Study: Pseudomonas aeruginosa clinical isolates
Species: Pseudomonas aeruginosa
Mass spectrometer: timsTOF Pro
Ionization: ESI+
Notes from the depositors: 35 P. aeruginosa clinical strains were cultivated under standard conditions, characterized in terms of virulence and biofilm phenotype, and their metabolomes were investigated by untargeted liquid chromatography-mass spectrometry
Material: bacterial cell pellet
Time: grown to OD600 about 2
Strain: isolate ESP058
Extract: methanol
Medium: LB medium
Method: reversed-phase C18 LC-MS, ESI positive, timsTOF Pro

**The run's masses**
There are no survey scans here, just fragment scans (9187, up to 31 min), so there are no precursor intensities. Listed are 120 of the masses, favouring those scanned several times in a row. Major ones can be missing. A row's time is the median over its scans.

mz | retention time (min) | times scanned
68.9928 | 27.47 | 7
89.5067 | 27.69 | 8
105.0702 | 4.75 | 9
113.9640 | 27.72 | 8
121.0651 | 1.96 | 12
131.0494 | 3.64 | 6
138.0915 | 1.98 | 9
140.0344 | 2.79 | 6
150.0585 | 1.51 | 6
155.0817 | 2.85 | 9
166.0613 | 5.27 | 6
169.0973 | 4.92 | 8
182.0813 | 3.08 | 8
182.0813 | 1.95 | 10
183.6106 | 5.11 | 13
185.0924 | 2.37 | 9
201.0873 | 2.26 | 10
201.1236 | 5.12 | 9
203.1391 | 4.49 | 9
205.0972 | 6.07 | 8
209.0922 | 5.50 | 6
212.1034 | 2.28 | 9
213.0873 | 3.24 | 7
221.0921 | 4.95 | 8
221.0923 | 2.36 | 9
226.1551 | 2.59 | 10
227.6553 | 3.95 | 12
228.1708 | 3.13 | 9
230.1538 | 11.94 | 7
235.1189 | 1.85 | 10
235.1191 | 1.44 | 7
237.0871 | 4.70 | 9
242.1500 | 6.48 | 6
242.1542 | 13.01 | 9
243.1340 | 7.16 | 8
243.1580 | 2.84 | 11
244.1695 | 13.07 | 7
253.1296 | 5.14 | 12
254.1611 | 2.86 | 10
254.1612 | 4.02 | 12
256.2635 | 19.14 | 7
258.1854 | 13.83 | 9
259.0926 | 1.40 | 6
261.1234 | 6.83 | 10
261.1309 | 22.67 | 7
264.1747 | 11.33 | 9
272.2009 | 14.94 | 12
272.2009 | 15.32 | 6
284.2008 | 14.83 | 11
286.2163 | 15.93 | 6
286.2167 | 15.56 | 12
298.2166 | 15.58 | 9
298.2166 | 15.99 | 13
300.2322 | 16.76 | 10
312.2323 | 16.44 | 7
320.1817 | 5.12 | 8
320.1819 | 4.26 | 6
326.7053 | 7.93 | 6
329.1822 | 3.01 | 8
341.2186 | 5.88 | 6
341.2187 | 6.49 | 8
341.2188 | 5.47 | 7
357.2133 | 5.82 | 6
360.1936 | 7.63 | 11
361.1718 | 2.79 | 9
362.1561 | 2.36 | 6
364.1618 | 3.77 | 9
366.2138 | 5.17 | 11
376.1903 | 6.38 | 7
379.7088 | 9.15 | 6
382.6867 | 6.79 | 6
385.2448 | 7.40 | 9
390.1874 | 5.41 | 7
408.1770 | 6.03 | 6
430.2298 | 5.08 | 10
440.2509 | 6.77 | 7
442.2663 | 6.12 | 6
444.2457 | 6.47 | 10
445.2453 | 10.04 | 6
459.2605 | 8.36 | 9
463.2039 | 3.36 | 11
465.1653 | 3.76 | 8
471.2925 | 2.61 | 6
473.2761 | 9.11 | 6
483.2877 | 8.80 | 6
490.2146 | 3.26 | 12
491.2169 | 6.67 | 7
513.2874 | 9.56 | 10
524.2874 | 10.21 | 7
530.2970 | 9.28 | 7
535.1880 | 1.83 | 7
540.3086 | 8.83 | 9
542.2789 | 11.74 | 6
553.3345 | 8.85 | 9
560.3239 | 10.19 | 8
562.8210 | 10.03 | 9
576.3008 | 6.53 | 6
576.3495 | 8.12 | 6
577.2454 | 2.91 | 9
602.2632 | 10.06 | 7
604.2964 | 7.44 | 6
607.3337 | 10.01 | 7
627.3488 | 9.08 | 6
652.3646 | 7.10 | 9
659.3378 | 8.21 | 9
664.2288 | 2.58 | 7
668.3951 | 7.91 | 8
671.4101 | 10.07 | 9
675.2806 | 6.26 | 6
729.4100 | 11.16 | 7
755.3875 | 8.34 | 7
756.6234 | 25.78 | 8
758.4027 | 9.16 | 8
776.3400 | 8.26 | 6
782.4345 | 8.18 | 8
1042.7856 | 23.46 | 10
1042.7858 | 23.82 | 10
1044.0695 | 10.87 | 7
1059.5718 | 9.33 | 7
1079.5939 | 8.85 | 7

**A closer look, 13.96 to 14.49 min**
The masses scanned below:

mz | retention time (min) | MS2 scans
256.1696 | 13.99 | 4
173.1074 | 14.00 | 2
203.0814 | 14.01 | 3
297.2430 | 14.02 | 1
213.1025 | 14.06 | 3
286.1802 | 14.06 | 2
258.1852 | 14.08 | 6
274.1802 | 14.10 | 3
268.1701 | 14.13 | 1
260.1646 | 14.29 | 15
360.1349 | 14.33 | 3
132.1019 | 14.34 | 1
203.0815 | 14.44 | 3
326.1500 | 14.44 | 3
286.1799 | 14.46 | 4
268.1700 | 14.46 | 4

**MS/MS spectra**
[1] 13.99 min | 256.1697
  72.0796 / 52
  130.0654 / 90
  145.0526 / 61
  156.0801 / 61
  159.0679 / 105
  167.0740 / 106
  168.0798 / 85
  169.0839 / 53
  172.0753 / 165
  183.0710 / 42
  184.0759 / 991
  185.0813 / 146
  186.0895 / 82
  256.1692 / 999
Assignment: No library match. Ranked ion formulas (unconfirmed): C17H22NO+ 0.82. Top candidate: [M+H]+ of C17H21NO. If C17H22NO+: fragments: 184.0759 C12H10NO+, 172.0753 C11H10NO+, 156.0801 C11H10N+, 130.0654 C9H8N+.

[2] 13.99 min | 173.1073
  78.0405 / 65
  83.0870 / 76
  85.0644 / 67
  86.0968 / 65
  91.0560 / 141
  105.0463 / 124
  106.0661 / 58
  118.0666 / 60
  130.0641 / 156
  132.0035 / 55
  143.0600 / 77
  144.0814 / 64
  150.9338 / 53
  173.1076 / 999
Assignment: Ion formula probably C11H13N2+.

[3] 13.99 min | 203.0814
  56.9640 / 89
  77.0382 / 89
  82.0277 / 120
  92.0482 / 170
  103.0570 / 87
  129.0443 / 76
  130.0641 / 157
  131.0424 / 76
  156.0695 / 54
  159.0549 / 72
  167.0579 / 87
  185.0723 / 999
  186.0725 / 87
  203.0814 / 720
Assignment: Composition C11H11N2O2+; not identified further. This scan alone may not settle the call.

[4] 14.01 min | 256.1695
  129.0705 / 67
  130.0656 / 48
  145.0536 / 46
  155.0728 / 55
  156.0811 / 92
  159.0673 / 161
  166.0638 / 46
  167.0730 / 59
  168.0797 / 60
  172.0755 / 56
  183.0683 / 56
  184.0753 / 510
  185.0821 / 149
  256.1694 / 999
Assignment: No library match. Ranked ion formulas (unconfirmed): C17H22NO+ 0.89. Top candidate: [M+H]+ of C17H21NO. If C17H22NO+: peaks explained: 184.0753 C12H10NO+, 172.0755 C11H10NO+, 156.0811 C11H10N+, 130.0656 C9H8N+, 129.0705 C10H9+.

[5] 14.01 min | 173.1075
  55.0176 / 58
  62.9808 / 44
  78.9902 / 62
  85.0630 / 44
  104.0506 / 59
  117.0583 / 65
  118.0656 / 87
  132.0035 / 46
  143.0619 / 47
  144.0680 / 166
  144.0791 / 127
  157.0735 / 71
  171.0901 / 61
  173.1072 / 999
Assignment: Composition C11H13N2+; not identified further.

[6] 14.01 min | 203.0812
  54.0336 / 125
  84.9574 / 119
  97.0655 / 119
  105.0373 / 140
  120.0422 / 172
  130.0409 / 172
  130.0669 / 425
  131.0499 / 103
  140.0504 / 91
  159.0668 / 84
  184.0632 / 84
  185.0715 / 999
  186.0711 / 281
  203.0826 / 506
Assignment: Tentatively Vasicinone, O=c1c2ccccc2nc2n1CCC2O (C11H10N2O2, [M+H]+). (p = 0.56).
Fragment ions:
- 54.0336 = C3H4N+ (loss of C8H7NO2)
- 130.0409 = C9H6O+•
- 131.0499 = C9H7O+ (loss of C2H4N2O)
- 140.0504 = C10H6N+ (loss of CH5NO2)
- 185.0715 = C11H9N2O+ (loss of H2O)
- 203.0826 = precursor
Candidates for C11H10N2O2 [M+H]+, with the chance of each:
- 0.56 Vasicinone, O=c1c2ccccc2nc2n1CCC2O
- 0.44 not listed

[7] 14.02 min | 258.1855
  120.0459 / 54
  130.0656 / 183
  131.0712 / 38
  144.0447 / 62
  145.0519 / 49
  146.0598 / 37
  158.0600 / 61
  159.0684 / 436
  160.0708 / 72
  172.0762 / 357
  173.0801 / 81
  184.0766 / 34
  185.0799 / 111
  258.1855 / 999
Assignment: Tentatively 2-n-octyl-4-hydroxyquinoline, CCCCCCCCc1cc(=O)c2ccccc2[nH]1 (C17H23NO, [M+H]+). (p = 0.65).
Fragment ions:
- 130.0656 = C9H8N+ (loss of C8H16O)
- 144.0447 = C9H6NO+ (loss of C8H18)
- 145.0519 = C9H7NO+•
- 146.0598 = C9H8NO+ (loss of C8H16)
- 158.0600 = C10H8NO+ (loss of C7H16)
- 159.0684 = C10H9NO+•
- 172.0762 = C11H10NO+ (loss of C6H14)
- 258.1855 = precursor
Candidates for C17H23NO [M+H]+, with the chance of each:
- 0.65 2-n-octyl-4-hydroxyquinoline, CCCCCCCCc1cc(=O)c2ccccc2[nH]1
- 0.03 2-(6-methylheptyl)-1H-quinolin-4-one, CC(C)CCCCCc1cc(=O)c2ccccc2[nH]1
- 0.32 not listed

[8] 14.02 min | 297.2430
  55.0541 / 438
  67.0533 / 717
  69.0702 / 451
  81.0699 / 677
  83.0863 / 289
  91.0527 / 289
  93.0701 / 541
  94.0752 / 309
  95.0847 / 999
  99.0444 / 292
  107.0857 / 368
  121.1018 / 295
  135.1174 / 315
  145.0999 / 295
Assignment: Composition C18H33O3+; not identified further. (p = 1.00).
Fragment ions:
- 55.0541 = C4H7+
- 67.0533 = C5H7+
- 69.0702 = C5H9+
- 81.0699 = C6H9+
- 83.0863 = C6H11+
- 93.0701 = C7H9+
- 95.0847 = C7H11+
- 99.0444 = C5H7O2+ (loss of C13H26O)
- 107.0857 = C8H11+ (loss of C10H22O3)
- 121.1018 = C9H13+ (loss of C9H20O3)
- 135.1174 = C10H15+ (loss of C8H18O3)

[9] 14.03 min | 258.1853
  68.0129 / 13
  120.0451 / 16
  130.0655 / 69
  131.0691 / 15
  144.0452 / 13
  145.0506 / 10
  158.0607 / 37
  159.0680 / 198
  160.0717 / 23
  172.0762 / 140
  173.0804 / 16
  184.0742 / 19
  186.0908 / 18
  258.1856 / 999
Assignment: Tentatively 2-n-octyl-4-hydroxyquinoline, CCCCCCCCc1cc(=O)c2ccccc2[nH]1 (C17H23NO, [M+H]+). (p = 0.69). Class: Quinolines and derivatives.
Fragment ions:
- 68.0129 = C3H2NO+ (loss of C14H22)
- 120.0451 = C7H6NO+ (loss of C10H18)
- 130.0655 = C9H8N+ (loss of C8H16O)
- 144.0452 = C9H6NO+ (loss of C8H18)
- 158.0607 = C10H8NO+ (loss of C7H16)
- 159.0680 = C10H9NO+•
- 172.0762 = C11H10NO+ (loss of C6H14)
- 186.0908 = C12H12NO+ (loss of C5H12)
- 258.1856 = precursor
Candidates for C17H23NO [M+H]+, with the chance of each:
- 0.69 2-n-octyl-4-hydroxyquinoline, CCCCCCCCc1cc(=O)c2ccccc2[nH]1
- 0.03 2-(6-methylheptyl)-1H-quinolin-4-one, CC(C)CCCCCc1cc(=O)c2ccccc2[nH]1
- 0.28 not listed

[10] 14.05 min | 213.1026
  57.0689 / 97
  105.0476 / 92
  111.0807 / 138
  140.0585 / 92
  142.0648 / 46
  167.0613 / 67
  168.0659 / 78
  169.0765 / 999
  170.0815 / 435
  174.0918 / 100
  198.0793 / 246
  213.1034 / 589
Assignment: Likely Harmine, COc1ccc2c(c1)[nH]c1c(C)nccc12 (C13H12N2O, [M+H]+). (p = 0.84). Class: Harmala alkaloids.
Fragment ions:
- 142.0648 = C10H8N+ (loss of C3H5NO)
- 167.0613 = C11H7N2+ (loss of C2H6O)
- 169.0765 = C11H9N2+ (loss of C2H4O)
- 174.0918 = C11H12NO+ (loss of C2HN)
- 198.0793 = C12H10N2O+•
- 213.1034 = precursor
Candidates for C13H12N2O [M+H]+, with the chance of each:
- 0.84 Harmine, COc1ccc2c(c1)[nH]c1c(C)nccc12
- 0.16 not listed

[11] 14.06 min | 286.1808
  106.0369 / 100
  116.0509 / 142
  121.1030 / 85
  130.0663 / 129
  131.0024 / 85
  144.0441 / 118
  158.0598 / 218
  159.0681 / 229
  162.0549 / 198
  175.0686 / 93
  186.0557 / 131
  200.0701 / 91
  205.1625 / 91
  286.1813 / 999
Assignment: Ion formula probably C18H24NO2+.

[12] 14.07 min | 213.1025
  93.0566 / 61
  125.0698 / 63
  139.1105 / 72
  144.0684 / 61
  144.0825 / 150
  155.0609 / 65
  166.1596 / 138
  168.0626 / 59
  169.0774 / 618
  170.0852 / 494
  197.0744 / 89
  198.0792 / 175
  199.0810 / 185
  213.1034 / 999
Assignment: Composition C13H13N2O+; not identified further. This scan alone may not settle the call.

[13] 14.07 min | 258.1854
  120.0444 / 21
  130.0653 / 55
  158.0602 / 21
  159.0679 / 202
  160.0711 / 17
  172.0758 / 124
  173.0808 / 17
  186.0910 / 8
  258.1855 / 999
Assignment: Tentatively 2-n-octyl-4-hydroxyquinoline, CCCCCCCCc1cc(=O)c2ccccc2[nH]1 (C17H23NO, [M+H]+). (p = 0.69).
Fragment ions:
- 120.0444 = C7H6NO+ (loss of C10H18)
- 130.0653 = C9H8N+ (loss of C8H16O)
- 158.0602 = C10H8NO+ (loss of C7H16)
- 159.0679 = C10H9NO+•
- 172.0758 = C11H10NO+ (loss of C6H14)
- 258.1855 = precursor
Candidates for C17H23NO [M+H]+, with the chance of each:
- 0.69 2-n-octyl-4-hydroxyquinoline, CCCCCCCCc1cc(=O)c2ccccc2[nH]1
- 0.03 2-(6-methylheptyl)-1H-quinolin-4-one, CC(C)CCCCCc1cc(=O)c2ccccc2[nH]1
- 0.28 not listed

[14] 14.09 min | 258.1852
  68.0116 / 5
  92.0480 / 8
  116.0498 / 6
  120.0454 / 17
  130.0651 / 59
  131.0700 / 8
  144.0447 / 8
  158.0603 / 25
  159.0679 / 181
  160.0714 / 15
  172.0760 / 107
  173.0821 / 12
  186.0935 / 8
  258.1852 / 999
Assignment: Tentatively 2-n-octyl-4-hydroxyquinoline, CCCCCCCCc1cc(=O)c2ccccc2[nH]1 (C17H23NO, [M+H]+). (p = 0.69). Class: Quinolines and derivatives.
Fragment ions:
- 120.0454 = C7H6NO+ (loss of C10H18)
- 130.0651 = C9H8N+ (loss of C8H16O)
- 144.0447 = C9H6NO+ (loss of C8H18)
- 158.0603 = C10H8NO+ (loss of C7H16)
- 159.0679 = C10H9NO+•
- 172.0760 = C11H10NO+ (loss of C6H14)
- 258.1852 = precursor
Candidates for C17H23NO [M+H]+, with the chance of each:
- 0.69 2-n-octyl-4-hydroxyquinoline, CCCCCCCCc1cc(=O)c2ccccc2[nH]1
- 0.03 2-(6-methylheptyl)-1H-quinolin-4-one, CC(C)CCCCCc1cc(=O)c2ccccc2[nH]1
- 0.28 not listed

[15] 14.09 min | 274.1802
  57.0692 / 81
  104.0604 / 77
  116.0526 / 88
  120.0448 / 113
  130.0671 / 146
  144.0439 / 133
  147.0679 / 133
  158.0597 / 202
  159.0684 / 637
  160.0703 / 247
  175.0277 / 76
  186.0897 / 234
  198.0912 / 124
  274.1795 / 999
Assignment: C17H24NO2+; most likely C17H23NO2 as [M+H]+. No structure assigned. (p = 0.82). Class: Quinolines and derivatives.
Fragment ions:
- 57.0692 = C4H9+
- 120.0448 = C7H6NO+ (loss of C10H18O)
- 144.0439 = C9H6NO+ (loss of C8H18O)
- 147.0679 = C9H9NO+•
- 158.0597 = C10H8NO+ (loss of C7H16O)
- 159.0684 = C10H9NO+•
- 274.1795 = precursor
Candidates for C17H23NO2 [M+H]+, with the chance of each:
- 0.13 2-heptyl-1-methoxy-4(1H)-quinolinone, CCCCCCCc1cc(=O)c2ccccc2n1OC
- 0.06 2-(8-hydroxyoctyl)-1H-quinolin-4-one, O=c1cc(CCCCCCCCO)[nH]c2ccccc12
- 0.04 2-n-octyl-4-hydroxyquinoline N-oxide, CCCCCCCCc1cc(O)c2ccccc2[n+]1[O-]
- 0.77 not listed

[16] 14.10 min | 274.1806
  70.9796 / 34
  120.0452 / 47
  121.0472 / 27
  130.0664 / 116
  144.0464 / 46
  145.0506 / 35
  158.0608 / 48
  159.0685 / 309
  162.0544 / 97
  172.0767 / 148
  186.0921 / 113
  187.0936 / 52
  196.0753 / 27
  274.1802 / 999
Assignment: C17H24NO2+; most likely C17H23NO2 as [M+H]+. No structure assigned. (p = 0.94). Class: Quinolines and derivatives.
Fragment ions:
- 120.0452 = C7H6NO+ (loss of C10H18O)
- 158.0608 = C10H8NO+ (loss of C7H16O)
- 159.0685 = C10H9NO+•
- 162.0544 = C9H8NO2+ (loss of C8H16)
- 172.0767 = C11H10NO+ (loss of C6H14O)
- 186.0921 = C12H12NO+ (loss of C5H12O)
- 274.1802 = precursor
Candidates for C17H23NO2 [M+H]+, with the chance of each:
- 0.23 2-n-octyl-4-hydroxyquinoline N-oxide, CCCCCCCCc1cc(O)c2ccccc2[n+]1[O-]
- 0.03 2-heptyl-1-methoxy-4(1H)-quinolinone, CCCCCCCc1cc(=O)c2ccccc2n1OC
- 0.74 not listed

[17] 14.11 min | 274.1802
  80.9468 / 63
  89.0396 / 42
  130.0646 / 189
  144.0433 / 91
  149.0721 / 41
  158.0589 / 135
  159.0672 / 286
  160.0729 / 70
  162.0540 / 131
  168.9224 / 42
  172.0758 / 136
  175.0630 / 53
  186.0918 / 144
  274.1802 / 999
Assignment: Composition C17H24NO2+; not identified further. This scan alone may not settle the call.

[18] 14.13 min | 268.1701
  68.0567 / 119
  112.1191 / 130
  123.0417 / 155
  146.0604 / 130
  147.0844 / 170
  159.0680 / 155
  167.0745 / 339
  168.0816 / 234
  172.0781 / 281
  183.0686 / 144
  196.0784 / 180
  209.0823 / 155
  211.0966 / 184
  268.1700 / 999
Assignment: Ion formula probably C18H22NO+.

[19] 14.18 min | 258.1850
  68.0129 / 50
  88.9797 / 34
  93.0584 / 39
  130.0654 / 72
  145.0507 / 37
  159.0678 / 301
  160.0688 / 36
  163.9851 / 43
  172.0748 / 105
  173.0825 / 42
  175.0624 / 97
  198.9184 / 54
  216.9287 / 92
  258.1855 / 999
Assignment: C17H24NO+; most likely C17H23NO as [M+H]+. No structure assigned.

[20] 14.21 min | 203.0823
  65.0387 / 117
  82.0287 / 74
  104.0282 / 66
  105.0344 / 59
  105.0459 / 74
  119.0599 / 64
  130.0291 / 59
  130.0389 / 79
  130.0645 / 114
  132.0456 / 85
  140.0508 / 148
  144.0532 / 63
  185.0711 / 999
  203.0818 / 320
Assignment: Tentatively Vasicinone, O=c1c2ccccc2nc2n1CCC2O or a related isomer (C11H10N2O2, [M+H]+). (p = 0.62).
Fragment ions:
- 65.0387 = C5H5+ (loss of C6H6N2O2)
- 82.0287 = C4H4NO+ (loss of C7H7NO)
- 105.0344 = C7H5O+ (loss of C4H6N2O)
- 119.0599 = C7H7N2+ (loss of C4H4O2)
- 130.0645 = C9H8N+ (loss of C2H3NO2)
- 185.0711 = C11H9N2O+ (loss of H2O)
- 203.0818 = precursor
Candidates for C11H10N2O2 [M+H]+, with the chance of each:
- 0.43 Vasicinone, O=c1c2ccccc2nc2n1CCC2O
- 0.57 not listed

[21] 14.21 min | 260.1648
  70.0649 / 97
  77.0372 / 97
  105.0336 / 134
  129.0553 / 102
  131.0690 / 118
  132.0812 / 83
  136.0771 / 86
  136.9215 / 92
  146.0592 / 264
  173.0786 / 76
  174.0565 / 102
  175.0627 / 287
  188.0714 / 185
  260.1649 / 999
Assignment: Tentatively 2-heptyl-3-hydroxy-4(1H)-Quinolone, CCCCCCCc1nc2ccccc2c(O)c1O or a related isomer (C16H21NO2, [M+H]+).

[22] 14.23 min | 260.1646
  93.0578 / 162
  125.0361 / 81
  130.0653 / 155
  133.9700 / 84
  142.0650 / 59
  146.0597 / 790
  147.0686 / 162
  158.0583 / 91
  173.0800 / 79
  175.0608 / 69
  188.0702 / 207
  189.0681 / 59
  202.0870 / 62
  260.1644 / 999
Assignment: Tentatively 2-heptyl-3-hydroxy-4(1H)-Quinolone, CCCCCCCc1nc2ccccc2c(O)c1O (C16H21NO2, [M+H]+). (p = 0.66). Class: Quinolines and derivatives.
Fragment ions:
- 93.0578 = C6H7N+•
- 130.0653 = C9H8N+ (loss of C7H14O2)
- 142.0650 = C10H8N+ (loss of C6H14O2)
- 146.0597 = C9H8NO+ (loss of C7H14O)
- 147.0686 = C9H9NO+•
- 188.0702 = C11H10NO2+ (loss of C5H12)
- 202.0870 = C12H12NO2+ (loss of C4H10)
- 260.1644 = precursor
Candidates for C16H21NO2 [M+H]+, with the chance of each:
- 0.66 2-heptyl-3-hydroxy-4(1H)-Quinolone, CCCCCCCc1nc2ccccc2c(O)c1O
- 0.34 not listed

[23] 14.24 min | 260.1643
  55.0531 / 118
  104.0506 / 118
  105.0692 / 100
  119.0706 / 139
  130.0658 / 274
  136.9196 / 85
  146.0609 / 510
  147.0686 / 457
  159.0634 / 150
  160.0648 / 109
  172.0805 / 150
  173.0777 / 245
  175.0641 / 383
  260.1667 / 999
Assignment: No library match. No confident formula. Fragments with one fitting formula: 130.0658 C9H8N+, 105.0692 C8H9+. Possible markers: 130.0658 (indole methylene).

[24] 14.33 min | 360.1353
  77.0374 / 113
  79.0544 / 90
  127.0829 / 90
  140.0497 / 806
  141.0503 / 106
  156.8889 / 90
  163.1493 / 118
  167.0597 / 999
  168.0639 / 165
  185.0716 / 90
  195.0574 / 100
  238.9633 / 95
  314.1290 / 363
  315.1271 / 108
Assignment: C21H18N3O3+; most likely C21H17N3O3 as [M+H]+. No structure assigned. This scan alone may not settle the call. (p = 0.74).
Fragment ions:
- 79.0544 = C6H7+
- 140.0497 = C10H6N+
- 167.0597 = C11H7N2+ (loss of C10H11NO3)
- 185.0716 = C11H9N2O+ (loss of C10H9NO2)
- 314.1290 = C20H16N3O+ (loss of CH2O2)

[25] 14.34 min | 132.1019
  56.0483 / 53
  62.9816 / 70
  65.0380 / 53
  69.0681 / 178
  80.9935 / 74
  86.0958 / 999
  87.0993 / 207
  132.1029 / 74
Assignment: [M+H]+ of C6H13NO2; probably Isoleucine, CCC(C)C(N)C(=O)O or a near isomer. (p = 0.78). Class: Carboxylic acids and derivatives. This scan alone may not settle the call.
Fragment ions:
- 65.0380 = C5H5+
- 86.0958 = C5H12N+ (loss of CH2O2)
- 132.1029 = precursor

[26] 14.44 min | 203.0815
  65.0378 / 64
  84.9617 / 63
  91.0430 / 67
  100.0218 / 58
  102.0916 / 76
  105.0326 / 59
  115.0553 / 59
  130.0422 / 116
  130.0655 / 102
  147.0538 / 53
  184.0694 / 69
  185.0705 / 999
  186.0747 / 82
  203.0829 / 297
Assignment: Tentatively Vasicinone, O=c1c2ccccc2nc2n1CCC2O (C11H10N2O2, [M+H]+). (p = 0.61).
Fragment ions:
- 65.0378 = C5H5+ (loss of C6H6N2O2)
- 105.0326 = C7H5O+ (loss of C4H6N2O)
- 115.0553 = C9H7+ (loss of C2H4N2O2)
- 130.0422 = C9H6O+•
- 130.0655 = C9H8N+ (loss of C2H3NO2)
- 185.0705 = C11H9N2O+ (loss of H2O)
- 203.0829 = precursor
Candidates for C11H10N2O2 [M+H]+, with the chance of each:
- 0.61 Vasicinone, O=c1c2ccccc2nc2n1CCC2O
- 0.39 not listed

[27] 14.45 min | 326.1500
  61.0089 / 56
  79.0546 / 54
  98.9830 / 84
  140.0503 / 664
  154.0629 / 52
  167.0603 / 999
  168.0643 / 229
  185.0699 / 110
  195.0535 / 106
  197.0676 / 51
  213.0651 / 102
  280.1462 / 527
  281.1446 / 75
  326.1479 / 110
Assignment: C18H20N3O3+; most likely C18H19N3O3 as [M+H]+. No structure assigned. This scan alone may not settle the call. (p = 0.93).
Fragment ions:
- 79.0546 = C6H7+
- 140.0503 = C10H6N+ (loss of C8H14N2O3)
- 167.0603 = C11H7N2+ (loss of C7H13NO3)
- 213.0651 = C12H9N2O2+ (loss of C6H11NO)
- 326.1479 = precursor

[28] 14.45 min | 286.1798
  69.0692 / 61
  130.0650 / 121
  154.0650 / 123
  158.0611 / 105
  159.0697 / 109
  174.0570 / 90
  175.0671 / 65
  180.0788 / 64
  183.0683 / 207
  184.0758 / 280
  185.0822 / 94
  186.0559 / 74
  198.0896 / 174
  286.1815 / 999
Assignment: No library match. No confident formula. Fragments with one fitting formula: 130.0650 C9H8N+, 69.0692 C5H9+. Possible markers: 130.0650 (indole methylene).

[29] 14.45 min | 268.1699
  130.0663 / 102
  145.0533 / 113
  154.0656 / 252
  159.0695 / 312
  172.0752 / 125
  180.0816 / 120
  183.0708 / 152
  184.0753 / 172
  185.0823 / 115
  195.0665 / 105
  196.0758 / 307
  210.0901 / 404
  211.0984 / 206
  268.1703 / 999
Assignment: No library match. No confident formula.

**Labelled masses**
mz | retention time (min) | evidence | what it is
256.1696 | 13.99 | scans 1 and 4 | unknown
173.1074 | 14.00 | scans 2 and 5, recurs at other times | tentatively C11H13N2+ (perhaps background, or a peak's tail)
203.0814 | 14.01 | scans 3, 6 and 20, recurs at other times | tentatively Vasicinone, C11H10N2O2 [M+H]+ (perhaps background, or a peak's tail)
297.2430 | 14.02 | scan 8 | C18H33O3+
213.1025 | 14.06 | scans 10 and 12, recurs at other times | likely Harmine, C13H12N2O [M+H]+ (perhaps background, or a peak's tail)
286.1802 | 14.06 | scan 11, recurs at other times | tentatively C18H24NO2+ (perhaps background, or a peak's tail)
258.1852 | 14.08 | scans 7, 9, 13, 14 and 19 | tentatively 2-n-octyl-4-hydroxyquinoline, C17H23NO [M+H]+
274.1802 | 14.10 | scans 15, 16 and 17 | probably C17H23NO2 [M+H]+
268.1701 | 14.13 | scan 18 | tentatively C18H22NO+
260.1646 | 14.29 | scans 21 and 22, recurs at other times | tentatively 2-heptyl-3-hydroxy-4(1H)-Quinolone or an isomer, C16H21NO2 [M+H]+ (perhaps background, or a peak's tail)
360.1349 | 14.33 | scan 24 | probably C21H17N3O3 [M+H]+
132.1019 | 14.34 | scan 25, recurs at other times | likely Isoleucine or an isomer, C6H13NO2 [M+H]+ (perhaps background, or a peak's tail)
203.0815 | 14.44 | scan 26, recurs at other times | tentatively Vasicinone, C11H10N2O2 [M+H]+ (perhaps background, or a peak's tail)
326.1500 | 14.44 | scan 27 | probably C18H19N3O3 [M+H]+
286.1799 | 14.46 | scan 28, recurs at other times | unknown (perhaps background, or a peak's tail)
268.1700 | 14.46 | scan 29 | unknown